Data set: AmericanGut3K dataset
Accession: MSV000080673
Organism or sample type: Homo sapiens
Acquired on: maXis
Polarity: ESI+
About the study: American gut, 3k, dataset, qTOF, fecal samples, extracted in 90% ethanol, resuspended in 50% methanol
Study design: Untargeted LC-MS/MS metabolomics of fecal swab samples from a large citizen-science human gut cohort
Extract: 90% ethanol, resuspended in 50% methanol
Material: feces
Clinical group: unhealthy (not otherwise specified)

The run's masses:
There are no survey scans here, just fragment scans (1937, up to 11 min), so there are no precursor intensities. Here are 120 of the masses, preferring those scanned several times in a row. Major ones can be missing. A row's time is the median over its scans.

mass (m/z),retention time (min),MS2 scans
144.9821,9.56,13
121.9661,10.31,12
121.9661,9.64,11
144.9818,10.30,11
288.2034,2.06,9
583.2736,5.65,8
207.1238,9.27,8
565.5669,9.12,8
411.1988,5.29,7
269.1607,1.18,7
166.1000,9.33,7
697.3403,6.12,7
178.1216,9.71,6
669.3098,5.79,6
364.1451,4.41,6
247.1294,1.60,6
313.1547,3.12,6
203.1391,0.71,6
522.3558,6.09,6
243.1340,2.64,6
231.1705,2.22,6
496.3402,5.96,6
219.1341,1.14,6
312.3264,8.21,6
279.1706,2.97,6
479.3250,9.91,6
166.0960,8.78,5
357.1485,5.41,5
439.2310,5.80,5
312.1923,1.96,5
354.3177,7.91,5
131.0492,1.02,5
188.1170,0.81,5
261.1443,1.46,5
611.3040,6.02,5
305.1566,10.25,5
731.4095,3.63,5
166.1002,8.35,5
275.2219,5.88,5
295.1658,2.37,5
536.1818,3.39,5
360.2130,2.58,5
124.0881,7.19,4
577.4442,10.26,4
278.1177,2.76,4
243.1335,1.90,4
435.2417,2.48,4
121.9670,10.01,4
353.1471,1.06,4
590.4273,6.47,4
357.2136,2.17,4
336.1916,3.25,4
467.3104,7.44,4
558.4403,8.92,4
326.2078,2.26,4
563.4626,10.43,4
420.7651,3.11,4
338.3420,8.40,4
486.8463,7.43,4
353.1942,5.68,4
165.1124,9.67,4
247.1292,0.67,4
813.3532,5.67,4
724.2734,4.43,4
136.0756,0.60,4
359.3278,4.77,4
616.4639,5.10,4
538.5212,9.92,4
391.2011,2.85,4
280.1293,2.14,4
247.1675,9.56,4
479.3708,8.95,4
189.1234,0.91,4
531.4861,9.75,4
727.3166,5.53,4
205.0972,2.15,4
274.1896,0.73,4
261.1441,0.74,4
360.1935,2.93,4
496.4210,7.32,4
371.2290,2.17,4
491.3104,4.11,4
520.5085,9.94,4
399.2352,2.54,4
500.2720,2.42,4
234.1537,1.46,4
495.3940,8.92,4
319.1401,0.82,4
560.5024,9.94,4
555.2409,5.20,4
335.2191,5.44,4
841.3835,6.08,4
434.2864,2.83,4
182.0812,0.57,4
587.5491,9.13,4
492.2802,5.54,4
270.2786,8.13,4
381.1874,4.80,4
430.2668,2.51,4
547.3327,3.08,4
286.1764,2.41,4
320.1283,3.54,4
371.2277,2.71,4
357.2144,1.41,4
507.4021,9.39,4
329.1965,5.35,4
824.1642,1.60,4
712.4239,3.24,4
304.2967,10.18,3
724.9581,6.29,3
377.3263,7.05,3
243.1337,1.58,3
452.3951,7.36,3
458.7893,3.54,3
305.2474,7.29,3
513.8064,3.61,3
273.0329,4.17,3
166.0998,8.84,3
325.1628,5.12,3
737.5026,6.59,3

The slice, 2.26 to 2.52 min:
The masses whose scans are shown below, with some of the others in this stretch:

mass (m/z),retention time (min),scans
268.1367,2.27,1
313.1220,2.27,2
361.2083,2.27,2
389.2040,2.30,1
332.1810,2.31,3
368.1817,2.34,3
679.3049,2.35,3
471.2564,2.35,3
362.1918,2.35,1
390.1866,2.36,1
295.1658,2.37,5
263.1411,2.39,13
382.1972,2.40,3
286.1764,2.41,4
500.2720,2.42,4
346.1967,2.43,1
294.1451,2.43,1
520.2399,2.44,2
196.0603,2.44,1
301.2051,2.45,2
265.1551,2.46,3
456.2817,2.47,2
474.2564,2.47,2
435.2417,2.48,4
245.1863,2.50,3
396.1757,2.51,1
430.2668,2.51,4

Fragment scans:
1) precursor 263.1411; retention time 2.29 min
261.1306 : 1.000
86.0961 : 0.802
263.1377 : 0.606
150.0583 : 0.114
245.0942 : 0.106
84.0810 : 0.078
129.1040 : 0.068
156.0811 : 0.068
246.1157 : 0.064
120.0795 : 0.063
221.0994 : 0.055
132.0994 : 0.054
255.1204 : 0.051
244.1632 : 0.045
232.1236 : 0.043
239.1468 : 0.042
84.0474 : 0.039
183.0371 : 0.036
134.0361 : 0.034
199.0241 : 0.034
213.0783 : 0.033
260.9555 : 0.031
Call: Composition C11H23N2O3S+; not identified further. A better scan would help confirm this.

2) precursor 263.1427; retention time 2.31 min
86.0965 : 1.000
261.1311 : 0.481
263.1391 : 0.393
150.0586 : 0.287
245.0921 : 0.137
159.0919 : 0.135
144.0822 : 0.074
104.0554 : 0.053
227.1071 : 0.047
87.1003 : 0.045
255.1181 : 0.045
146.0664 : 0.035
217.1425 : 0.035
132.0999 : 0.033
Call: Ion C11H23N2O3S+, likely [M+H]+ of C11H22N2O3S; structure open. Confidence 0.92.
Peak formulas, by exact mass: m/z 86.0965 C5H12N+; m/z 150.0586 C5H12NO2S+; m/z 159.0919 C10H11N2+

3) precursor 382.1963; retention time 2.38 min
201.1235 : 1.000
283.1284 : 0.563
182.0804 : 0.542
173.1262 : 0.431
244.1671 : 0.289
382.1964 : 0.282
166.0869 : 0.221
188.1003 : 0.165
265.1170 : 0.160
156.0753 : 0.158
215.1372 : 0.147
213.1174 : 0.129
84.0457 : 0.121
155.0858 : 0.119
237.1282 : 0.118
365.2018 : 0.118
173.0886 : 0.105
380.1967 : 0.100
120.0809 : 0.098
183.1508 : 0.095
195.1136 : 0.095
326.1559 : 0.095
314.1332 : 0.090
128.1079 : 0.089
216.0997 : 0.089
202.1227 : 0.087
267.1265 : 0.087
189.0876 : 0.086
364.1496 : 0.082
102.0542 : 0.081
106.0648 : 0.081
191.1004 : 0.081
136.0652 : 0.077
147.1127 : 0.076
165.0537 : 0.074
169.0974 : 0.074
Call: Ion formula probably C18H28N3O6+. Confidence 0.62.
Peak formulas, by exact mass: m/z 102.0542 C4H8NO2+; m/z 106.0648 C7H8N+; m/z 120.0809 C8H10N+; m/z 128.1079 C7H14NO+; m/z 147.1127 C6H15N2O2+; m/z 155.0858 C12H11+; m/z 166.0869 C9H12NO2+; m/z 169.0974 C8H13N2O2+; m/z 182.0804 C9H12NO3+; m/z 189.0876 C7H13N2O4+; m/z 195.1136 C10H15N2O2+; m/z 201.1235 C9H17N2O3+; m/z 202.1227 C13H16NO+; m/z 237.1282 C17H17O+; m/z 265.1170 C13H17N2O4+; m/z 283.1284 C13H19N2O5+ (loss of C5H9NO); m/z 314.1332 C13H20N3O6+ (loss of C5H8); m/z 382.1964 precursor
Candidates for C18H27N3O6 [M+H]+, with the chance of each: 0.10 Val-Thr-Tyr, CC(C)C(N)C(=O)NC(C(=O)NC(Cc1ccc(O)cc1)C(=O)O)C(C)O; 0.08 Ser-Ile-Tyr, CCC(C)C(NC(=O)C(N)CO)C(=O)NC(Cc1ccc(O)cc1)C(=O)O; 0.07 Ser-Leu-Tyr, CC(C)CC(NC(=O)C(N)CO)C(=O)NC(Cc1ccc(O)cc1)C(=O)O; 0.07 Thr-Val-Tyr, CC(C)C(NC(=O)C(N)C(C)O)C(=O)NC(Cc1ccc(O)cc1)C(=O)O; 0.68 none of these

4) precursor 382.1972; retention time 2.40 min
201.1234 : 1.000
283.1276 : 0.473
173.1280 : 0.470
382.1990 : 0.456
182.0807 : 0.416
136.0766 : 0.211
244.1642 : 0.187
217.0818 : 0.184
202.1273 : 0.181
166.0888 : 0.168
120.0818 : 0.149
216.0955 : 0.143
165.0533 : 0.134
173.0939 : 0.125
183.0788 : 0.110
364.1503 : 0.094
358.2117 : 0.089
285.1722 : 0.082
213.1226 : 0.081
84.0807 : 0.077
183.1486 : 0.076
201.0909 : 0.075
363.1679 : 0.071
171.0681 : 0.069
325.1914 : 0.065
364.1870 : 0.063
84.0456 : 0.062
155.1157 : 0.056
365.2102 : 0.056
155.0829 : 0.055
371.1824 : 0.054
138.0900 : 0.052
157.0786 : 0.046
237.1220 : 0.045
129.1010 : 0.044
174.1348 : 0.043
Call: Ion C18H28N3O6+, likely [M+H]+ of C18H27N3O6; structure open. Confidence 0.94.
Peak formulas, by exact mass: m/z 84.0807 C5H10N+; m/z 120.0818 C8H10N+; m/z 136.0766 C8H10NO+; m/z 165.0533 C7H7N3O2+•; m/z 173.0939 C10H11N3+•; m/z 173.1280 C8H17N2O2+; m/z 182.0807 C9H12NO3+; m/z 183.0788 C11H9N3+•; m/z 183.1486 C10H19N2O+; m/z 201.0909 C13H13O2+; m/z 201.1234 C9H17N2O3+; m/z 213.1226 C10H17N2O3+; m/z 217.0818 C8H13N2O5+; m/z 283.1276 C13H19N2O5+ (loss of C5H9NO); m/z 364.1870 C18H26N3O5+ (loss of H2O); m/z 382.1990 precursor
Candidates for C18H27N3O6 [M+H]+, with the chance of each: 0.19 Val-Thr-Tyr, CC(C)C(N)C(=O)NC(C(=O)NC(Cc1ccc(O)cc1)C(=O)O)C(C)O; 0.81 none of these

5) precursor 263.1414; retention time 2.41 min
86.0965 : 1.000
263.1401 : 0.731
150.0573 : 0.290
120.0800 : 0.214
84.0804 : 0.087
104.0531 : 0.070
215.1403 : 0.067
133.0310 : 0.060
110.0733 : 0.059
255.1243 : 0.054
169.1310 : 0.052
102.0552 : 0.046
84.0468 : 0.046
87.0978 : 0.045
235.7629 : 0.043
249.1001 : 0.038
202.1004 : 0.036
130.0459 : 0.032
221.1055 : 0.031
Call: C11H22N2O3S, [M+H]+: H-Ile-Met-OH or an isomer (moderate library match). C(CC(NC(=O)C(N)C(C)CC)C(=O)O)SC Alternative with the same formula: Leu-met (CSCCC(NC(=O)C(N)CC(C)C)C(=O)O).
Peak formulas, by exact mass: m/z 84.0804 C5H10N+; m/z 86.0965 C5H12N+; m/z 104.0531 C4H10NS+; m/z 120.0800 C8H10N+; m/z 133.0310 C5H9O2S+; m/z 215.1403 C10H19N2O3+ (loss of CH4S); m/z 263.1401 precursor

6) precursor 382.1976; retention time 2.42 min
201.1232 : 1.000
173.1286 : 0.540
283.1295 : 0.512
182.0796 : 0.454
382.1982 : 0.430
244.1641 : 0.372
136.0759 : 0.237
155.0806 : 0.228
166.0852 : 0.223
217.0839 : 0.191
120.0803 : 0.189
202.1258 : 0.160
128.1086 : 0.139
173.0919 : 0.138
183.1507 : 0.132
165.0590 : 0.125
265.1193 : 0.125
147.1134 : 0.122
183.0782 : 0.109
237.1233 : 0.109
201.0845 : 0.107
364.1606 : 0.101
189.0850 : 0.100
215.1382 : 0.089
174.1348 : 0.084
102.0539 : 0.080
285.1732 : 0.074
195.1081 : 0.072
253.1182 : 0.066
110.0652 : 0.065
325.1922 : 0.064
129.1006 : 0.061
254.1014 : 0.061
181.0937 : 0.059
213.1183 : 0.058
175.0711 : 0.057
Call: Ion C18H28N3O6+, likely [M+H]+ of C18H27N3O6; structure open. Confidence 0.94.
Peak formulas, by exact mass: m/z 120.0803 C8H10N+; m/z 136.0759 C8H10NO+; m/z 147.1134 C6H15N2O2+; m/z 155.0806 C7H11N2O2+; m/z 173.0919 C7H13N2O3+; m/z 173.1286 C8H17N2O2+; m/z 175.0711 C6H11N2O4+; m/z 183.0782 C11H9N3+•; m/z 201.1232 C9H17N2O3+; m/z 215.1382 C10H19N2O3+; m/z 217.0839 C11H11N3O2+•; m/z 237.1233 C12H17N2O3+; m/z 253.1182 C12H17N2O4+; m/z 254.1014 C12H16NO5+; m/z 265.1193 C13H17N2O4+; m/z 283.1295 C13H19N2O5+ (loss of C5H9NO); m/z 382.1982 precursor
Candidates for C18H27N3O6 [M+H]+, with the chance of each: 0.19 Val-Thr-Tyr, CC(C)C(N)C(=O)NC(C(=O)NC(Cc1ccc(O)cc1)C(=O)O)C(C)O; 0.81 none of these

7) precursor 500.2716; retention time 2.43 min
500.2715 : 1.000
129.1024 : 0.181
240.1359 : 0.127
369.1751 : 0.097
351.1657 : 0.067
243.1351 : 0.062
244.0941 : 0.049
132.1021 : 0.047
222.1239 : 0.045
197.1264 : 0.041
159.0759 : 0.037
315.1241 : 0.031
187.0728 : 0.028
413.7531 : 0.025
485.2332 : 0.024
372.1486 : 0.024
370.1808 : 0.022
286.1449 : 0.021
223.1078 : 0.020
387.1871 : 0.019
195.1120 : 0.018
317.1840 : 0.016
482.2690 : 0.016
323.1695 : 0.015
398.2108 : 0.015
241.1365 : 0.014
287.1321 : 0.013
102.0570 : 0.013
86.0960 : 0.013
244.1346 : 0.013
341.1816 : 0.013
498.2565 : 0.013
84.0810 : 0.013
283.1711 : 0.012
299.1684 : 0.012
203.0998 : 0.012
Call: Low-mass fragments fit 159.0759 C6H11N2O3+, 86.0960 C5H12N+, 84.0810 C5H10N+.

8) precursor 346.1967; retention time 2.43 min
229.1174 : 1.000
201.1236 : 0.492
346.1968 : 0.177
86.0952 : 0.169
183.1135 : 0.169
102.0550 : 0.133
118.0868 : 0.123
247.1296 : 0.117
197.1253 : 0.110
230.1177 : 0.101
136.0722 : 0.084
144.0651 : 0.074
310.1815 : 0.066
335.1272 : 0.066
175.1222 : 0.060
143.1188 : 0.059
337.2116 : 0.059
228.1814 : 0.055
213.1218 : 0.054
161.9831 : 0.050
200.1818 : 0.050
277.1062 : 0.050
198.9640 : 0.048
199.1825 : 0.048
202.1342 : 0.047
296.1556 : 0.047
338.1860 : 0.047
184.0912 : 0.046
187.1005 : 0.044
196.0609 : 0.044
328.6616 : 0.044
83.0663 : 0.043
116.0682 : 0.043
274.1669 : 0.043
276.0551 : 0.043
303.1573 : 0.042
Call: Ion C15H28N3O6+, likely [M+H]+ of C15H27N3O6; structure open. Confidence 0.75.
Peak formulas, by exact mass: m/z 102.0550 C4H8NO2+; m/z 118.0868 C5H12NO2+; m/z 136.0722 C3H10N3O3+; m/z 143.1188 C7H15N2O+; m/z 144.0651 C6H10NO3+; m/z 175.1222 C11H15N2+; m/z 183.1135 C9H15N2O2+; m/z 201.1236 C9H17N2O3+; m/z 202.1342 C12H16N3+; m/z 229.1174 C10H17N2O4+; m/z 230.1177 C14H16NO2+; m/z 247.1296 C10H19N2O5+ (loss of C5H9NO); m/z 274.1669 C13H24NO5+ (loss of C2H4N2O); m/z 303.1573 C13H23N2O6+ (loss of C2H5N); m/z 346.1968 precursor
Candidates for C15H27N3O6 [M+H]+, with the chance of each: 0.14 Leu-Asp-Val, CC(C)CC(N)C(=O)NC(CC(=O)O)C(=O)NC(C(=O)O)C(C)C; 0.12 Glu-Val-Val, CC(C)C(NC(=O)C(NC(=O)C(N)CCC(=O)O)C(C)C)C(=O)O; 0.10 Val-Glu-Val, CC(C)C(N)C(=O)NC(CCC(=O)O)C(=O)NC(C(=O)O)C(C)C; 0.09 Asp-Ile-Val, CCC(C)C(NC(=O)C(N)CC(=O)O)C(=O)NC(C(=O)O)C(C)C; 0.55 none of these

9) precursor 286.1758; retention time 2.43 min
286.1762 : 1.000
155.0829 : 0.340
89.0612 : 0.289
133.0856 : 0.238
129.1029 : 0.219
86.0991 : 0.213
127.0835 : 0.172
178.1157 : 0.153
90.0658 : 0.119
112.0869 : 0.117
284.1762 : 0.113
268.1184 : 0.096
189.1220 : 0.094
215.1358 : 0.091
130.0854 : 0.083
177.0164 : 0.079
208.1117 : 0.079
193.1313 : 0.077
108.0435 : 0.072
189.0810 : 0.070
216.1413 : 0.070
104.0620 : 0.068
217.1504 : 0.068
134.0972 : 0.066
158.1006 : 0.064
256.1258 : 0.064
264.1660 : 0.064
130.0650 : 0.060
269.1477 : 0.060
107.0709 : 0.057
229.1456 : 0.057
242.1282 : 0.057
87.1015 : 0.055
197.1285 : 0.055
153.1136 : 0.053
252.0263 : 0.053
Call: Ion C13H24N3O4+, likely [M+H]+ of C13H23N3O4; structure open.

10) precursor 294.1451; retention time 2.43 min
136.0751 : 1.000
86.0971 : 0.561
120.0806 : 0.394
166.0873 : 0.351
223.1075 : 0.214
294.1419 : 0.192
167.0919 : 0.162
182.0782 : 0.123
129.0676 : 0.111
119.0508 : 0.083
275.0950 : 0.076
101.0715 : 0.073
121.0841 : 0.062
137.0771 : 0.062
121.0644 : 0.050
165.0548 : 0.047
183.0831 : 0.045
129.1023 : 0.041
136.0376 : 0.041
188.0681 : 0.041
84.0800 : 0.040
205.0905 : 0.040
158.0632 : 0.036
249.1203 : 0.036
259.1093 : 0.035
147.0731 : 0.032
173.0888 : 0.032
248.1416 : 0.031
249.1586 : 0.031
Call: [M+H]+ of C14H19N3O4; a weak lead is Ala-Gly-Phe, CC(N)C(=O)NCC(=O)NC(Cc1ccccc1)C(=O)O or something close to it. Confidence 0.51.
Peak formulas, by exact mass: m/z 86.0971 C5H12N+; m/z 101.0715 C4H9N2O+; m/z 120.0806 C8H10N+; m/z 121.0644 C8H9O+; m/z 129.1023 C6H13N2O+; m/z 136.0751 C8H10NO+; m/z 165.0548 C9H9O3+; m/z 166.0873 C9H12NO2+; m/z 223.1075 C11H15N2O3+ (loss of C3H5NO); m/z 294.1419 precursor
Candidates for C14H19N3O4 [M+H]+, with the chance of each: 0.36 Ala-Gly-Phe, CC(N)C(=O)NCC(=O)NC(Cc1ccccc1)C(=O)O; 0.64 none of these

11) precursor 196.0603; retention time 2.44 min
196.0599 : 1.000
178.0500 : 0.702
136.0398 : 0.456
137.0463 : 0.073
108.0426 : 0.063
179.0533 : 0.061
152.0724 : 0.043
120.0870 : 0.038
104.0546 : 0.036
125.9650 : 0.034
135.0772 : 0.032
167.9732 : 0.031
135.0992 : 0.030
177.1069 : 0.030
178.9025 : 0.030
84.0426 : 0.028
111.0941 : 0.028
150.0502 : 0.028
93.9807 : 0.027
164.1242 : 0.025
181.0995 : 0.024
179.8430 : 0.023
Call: Likely N-Acetyl Mesalazine, CC(=O)Nc1ccc(O)c(C(=O)O)c1 (C9H9NO4, [M+H]+). A better scan would help confirm this. Confidence 0.74.
Peak formulas, by exact mass: m/z 136.0398 C7H6NO2+ (loss of C2H4O2); m/z 137.0463 C7H7NO2+•; m/z 178.0500 C9H8NO3+ (loss of H2O); m/z 196.0599 precursor
Candidates for C9H9NO4 [M+H]+, with the chance of each: 0.74 N-Acetyl Mesalazine, CC(=O)Nc1ccc(O)c(C(=O)O)c1; 0.26 none of these

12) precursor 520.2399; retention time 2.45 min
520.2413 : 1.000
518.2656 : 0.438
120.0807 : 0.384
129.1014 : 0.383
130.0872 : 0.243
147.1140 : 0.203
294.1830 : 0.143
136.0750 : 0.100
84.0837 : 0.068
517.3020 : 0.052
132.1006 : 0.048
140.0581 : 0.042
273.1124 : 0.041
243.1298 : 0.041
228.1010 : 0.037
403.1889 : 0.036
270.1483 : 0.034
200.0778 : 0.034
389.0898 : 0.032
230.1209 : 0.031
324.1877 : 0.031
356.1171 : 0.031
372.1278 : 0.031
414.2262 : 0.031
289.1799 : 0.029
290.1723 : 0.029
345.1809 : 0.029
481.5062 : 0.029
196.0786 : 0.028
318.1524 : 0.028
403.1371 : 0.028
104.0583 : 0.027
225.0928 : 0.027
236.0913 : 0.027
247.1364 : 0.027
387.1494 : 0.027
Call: Low-mass fragments fit 130.0872 C6H12NO2+, 120.0807 C8H10N+.

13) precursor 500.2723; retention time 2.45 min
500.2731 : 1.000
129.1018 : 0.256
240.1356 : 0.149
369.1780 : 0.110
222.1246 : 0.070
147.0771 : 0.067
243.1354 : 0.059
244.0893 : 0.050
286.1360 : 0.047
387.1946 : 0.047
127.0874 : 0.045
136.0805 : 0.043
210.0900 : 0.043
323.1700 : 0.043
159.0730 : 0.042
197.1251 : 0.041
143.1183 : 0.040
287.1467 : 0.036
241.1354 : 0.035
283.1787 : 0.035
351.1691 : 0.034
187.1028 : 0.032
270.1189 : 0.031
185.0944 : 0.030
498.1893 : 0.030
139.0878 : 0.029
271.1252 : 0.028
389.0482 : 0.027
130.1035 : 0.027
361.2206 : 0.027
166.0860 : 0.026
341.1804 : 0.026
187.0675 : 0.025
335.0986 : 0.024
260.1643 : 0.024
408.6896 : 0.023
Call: Low-mass fragments fit 139.0878 C7H11N2O+, 127.0874 C6H11N2O+.

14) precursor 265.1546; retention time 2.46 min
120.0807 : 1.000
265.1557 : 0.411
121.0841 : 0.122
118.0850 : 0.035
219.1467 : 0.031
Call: Ion C14H21N2O3+, likely [M+H]+ of C14H20N2O3; structure open. A better scan would help confirm this. Confidence 0.79.
Peak formulas, by exact mass: m/z 120.0807 C8H10N+; m/z 265.1557 precursor
Candidates for C14H20N2O3 [M+H]+, with the chance of each: 0.17 Phenylalanylvaline, CC(C)C(NC(=O)C(N)Cc1ccccc1)C(=O)O; 0.83 none of these

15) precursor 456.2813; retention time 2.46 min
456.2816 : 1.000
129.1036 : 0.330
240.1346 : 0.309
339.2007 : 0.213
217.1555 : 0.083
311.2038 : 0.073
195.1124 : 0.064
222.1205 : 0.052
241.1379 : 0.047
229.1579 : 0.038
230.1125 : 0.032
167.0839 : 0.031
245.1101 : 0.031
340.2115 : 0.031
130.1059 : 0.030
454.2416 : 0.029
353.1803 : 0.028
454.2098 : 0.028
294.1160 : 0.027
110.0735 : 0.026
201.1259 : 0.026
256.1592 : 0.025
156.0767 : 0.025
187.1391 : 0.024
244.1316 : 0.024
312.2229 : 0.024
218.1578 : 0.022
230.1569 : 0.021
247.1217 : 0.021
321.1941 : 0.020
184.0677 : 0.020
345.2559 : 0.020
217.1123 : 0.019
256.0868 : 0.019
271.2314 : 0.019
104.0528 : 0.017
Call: Ion formula probably C21H38N5O6+. Confidence 0.80.
Peak formulas, by exact mass: m/z 156.0767 C6H10N3O2+; m/z 195.1124 C10H15N2O2+; m/z 217.1555 C10H21N2O3+; m/z 222.1205 C6H16N5O4+; m/z 229.1579 C16H21O+; m/z 230.1125 C9H16N3O4+; m/z 240.1346 C11H18N3O3+; m/z 247.1217 C17H15N2+; m/z 312.2229 C11H30N5O5+; m/z 353.1803 C16H25N4O5+; m/z 456.2816 precursor

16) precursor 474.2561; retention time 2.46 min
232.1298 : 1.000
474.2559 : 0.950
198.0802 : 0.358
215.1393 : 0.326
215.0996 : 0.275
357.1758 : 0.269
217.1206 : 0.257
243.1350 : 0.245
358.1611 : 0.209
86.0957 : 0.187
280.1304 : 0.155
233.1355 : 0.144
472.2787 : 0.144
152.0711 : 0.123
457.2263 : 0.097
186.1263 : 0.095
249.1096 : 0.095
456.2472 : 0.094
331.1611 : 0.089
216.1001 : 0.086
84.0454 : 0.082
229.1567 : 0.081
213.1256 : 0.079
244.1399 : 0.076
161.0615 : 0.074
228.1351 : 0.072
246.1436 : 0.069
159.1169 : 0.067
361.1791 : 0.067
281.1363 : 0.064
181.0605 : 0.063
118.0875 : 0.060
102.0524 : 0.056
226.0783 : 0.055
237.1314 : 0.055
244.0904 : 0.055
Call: Ion formula probably C20H36N5O8+. Confidence 0.80.
Peak formulas, by exact mass: m/z 84.0454 C4H6NO+; m/z 86.0957 C5H12N+; m/z 152.0711 C8H10NO2+; m/z 159.1169 C12H15+; m/z 181.0605 C8H9N2O3+; m/z 198.0802 C12H10N2O+•; m/z 215.0996 C4H15N4O6+; m/z 215.1393 C10H19N2O3+; m/z 217.1206 C12H15N3O+•; m/z 228.1351 C10H18N3O3+; m/z 232.1298 C9H18N3O4+; m/z 243.1350 C11H19N2O4+; m/z 246.1436 C10H20N3O4+; m/z 249.1096 C9H17N2O6+; m/z 280.1304 C13H18N3O4+; m/z 331.1611 C13H23N4O6+; m/z 357.1758 C15H25N4O6+; m/z 358.1611 C15H24N3O7+; m/z 456.2472 C20H34N5O7+ (loss of H2O); m/z 474.2559 precursor

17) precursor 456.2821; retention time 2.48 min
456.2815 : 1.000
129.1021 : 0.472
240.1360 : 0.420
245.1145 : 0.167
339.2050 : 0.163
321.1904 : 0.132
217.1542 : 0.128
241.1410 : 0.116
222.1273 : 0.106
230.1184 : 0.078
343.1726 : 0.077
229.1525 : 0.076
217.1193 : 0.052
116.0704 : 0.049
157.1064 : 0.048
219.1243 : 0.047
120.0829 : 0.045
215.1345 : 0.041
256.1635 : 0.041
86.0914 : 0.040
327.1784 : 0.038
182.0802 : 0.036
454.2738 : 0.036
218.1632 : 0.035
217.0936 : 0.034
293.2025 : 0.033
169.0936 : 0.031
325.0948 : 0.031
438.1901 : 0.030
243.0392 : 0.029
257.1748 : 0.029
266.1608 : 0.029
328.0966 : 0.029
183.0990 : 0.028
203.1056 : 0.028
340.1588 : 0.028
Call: Ion formula probably C21H38N5O6+. A better scan would help confirm this. Confidence 0.79.
Peak formulas, by exact mass: m/z 116.0704 C5H10NO2+; m/z 129.1021 C6H13N2O+; m/z 217.0936 C7H13N4O4+; m/z 217.1193 C9H17N2O4+; m/z 217.1542 C10H21N2O3+; m/z 222.1273 C16H16N+; m/z 230.1184 C14H16NO2+; m/z 245.1145 C10H17N2O5+; m/z 256.1635 C7H22N5O5+; m/z 257.1748 C14H25O4+; m/z 293.2025 C20H25N2+; m/z 343.1726 C15H25N3O6+•; m/z 456.2815 precursor

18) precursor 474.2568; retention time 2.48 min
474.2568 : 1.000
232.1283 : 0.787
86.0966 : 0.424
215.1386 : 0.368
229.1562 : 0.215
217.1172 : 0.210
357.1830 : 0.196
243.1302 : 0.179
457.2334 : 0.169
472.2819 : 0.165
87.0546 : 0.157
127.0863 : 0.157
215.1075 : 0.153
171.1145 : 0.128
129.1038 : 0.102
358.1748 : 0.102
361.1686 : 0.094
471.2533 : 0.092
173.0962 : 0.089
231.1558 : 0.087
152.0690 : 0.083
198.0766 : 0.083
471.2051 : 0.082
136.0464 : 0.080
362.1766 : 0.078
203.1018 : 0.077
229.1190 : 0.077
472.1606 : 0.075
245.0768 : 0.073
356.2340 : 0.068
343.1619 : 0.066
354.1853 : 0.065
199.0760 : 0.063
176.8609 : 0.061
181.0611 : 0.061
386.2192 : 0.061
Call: Ion formula probably C20H36N5O8+. Confidence 0.51.
Peak formulas, by exact mass: m/z 86.0966 C5H12N+; m/z 87.0546 C3H7N2O+; m/z 127.0863 C6H11N2O+; m/z 173.0962 C12H13O+; m/z 181.0611 C8H9N2O3+; m/z 199.0760 C13H11O2+; m/z 215.1075 C14H15O2+; m/z 215.1386 C10H19N2O3+; m/z 229.1190 C10H17N2O4+; m/z 229.1562 C11H21N2O3+; m/z 232.1283 C9H18N3O4+; m/z 243.1302 C6H19N4O6+; m/z 245.0768 C9H13N2O6+; m/z 343.1619 C14H23N4O6+; m/z 354.1853 C13H28N3O8+; m/z 474.2568 precursor

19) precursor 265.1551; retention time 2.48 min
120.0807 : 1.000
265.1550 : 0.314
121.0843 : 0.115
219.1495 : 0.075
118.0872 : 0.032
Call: [M+H]+ of C14H20N2O3; probably Phenylalanylvaline, CC(C)C(NC(=O)C(N)Cc1ccccc1)C(=O)O or a near isomer. Confidence 0.81. Likely class: Carboxylic acids and derivatives.
Peak formulas, by exact mass: m/z 120.0807 C8H10N+; m/z 219.1495 C13H19N2O+ (loss of CH2O2); m/z 265.1550 precursor

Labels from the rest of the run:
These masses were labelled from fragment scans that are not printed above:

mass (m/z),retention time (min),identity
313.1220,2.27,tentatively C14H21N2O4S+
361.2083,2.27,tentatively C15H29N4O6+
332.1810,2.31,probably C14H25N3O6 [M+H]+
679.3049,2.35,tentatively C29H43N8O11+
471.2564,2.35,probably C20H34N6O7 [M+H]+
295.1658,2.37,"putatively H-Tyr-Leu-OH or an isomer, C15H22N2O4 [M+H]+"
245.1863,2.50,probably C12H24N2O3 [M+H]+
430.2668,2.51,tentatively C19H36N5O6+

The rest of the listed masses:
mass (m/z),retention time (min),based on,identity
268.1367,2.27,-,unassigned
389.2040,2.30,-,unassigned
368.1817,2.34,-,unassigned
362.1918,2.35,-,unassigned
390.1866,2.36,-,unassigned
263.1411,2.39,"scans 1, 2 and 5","tentatively H-Ile-Met-OH or an isomer, C11H22N2O3S [M+H]+"
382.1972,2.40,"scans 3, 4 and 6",probably C18H27N3O6 [M+H]+
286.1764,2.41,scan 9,probably C13H23N3O4 [M+H]+
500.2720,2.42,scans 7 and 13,unassigned
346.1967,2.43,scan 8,probably C15H27N3O6 [M+H]+
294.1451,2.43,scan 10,"tentatively Ala-Gly-Phe or an isomer, C14H19N3O4 [M+H]+"
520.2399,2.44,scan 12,unassigned
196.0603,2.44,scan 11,"likely N-Acetyl Mesalazine, C9H9NO4 [M+H]+"
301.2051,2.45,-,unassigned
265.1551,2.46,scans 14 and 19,"likely Phenylalanylvaline or an isomer, C14H20N2O3 [M+H]+"
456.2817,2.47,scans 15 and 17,tentatively C21H38N5O6+
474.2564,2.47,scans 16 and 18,tentatively C20H36N5O8+
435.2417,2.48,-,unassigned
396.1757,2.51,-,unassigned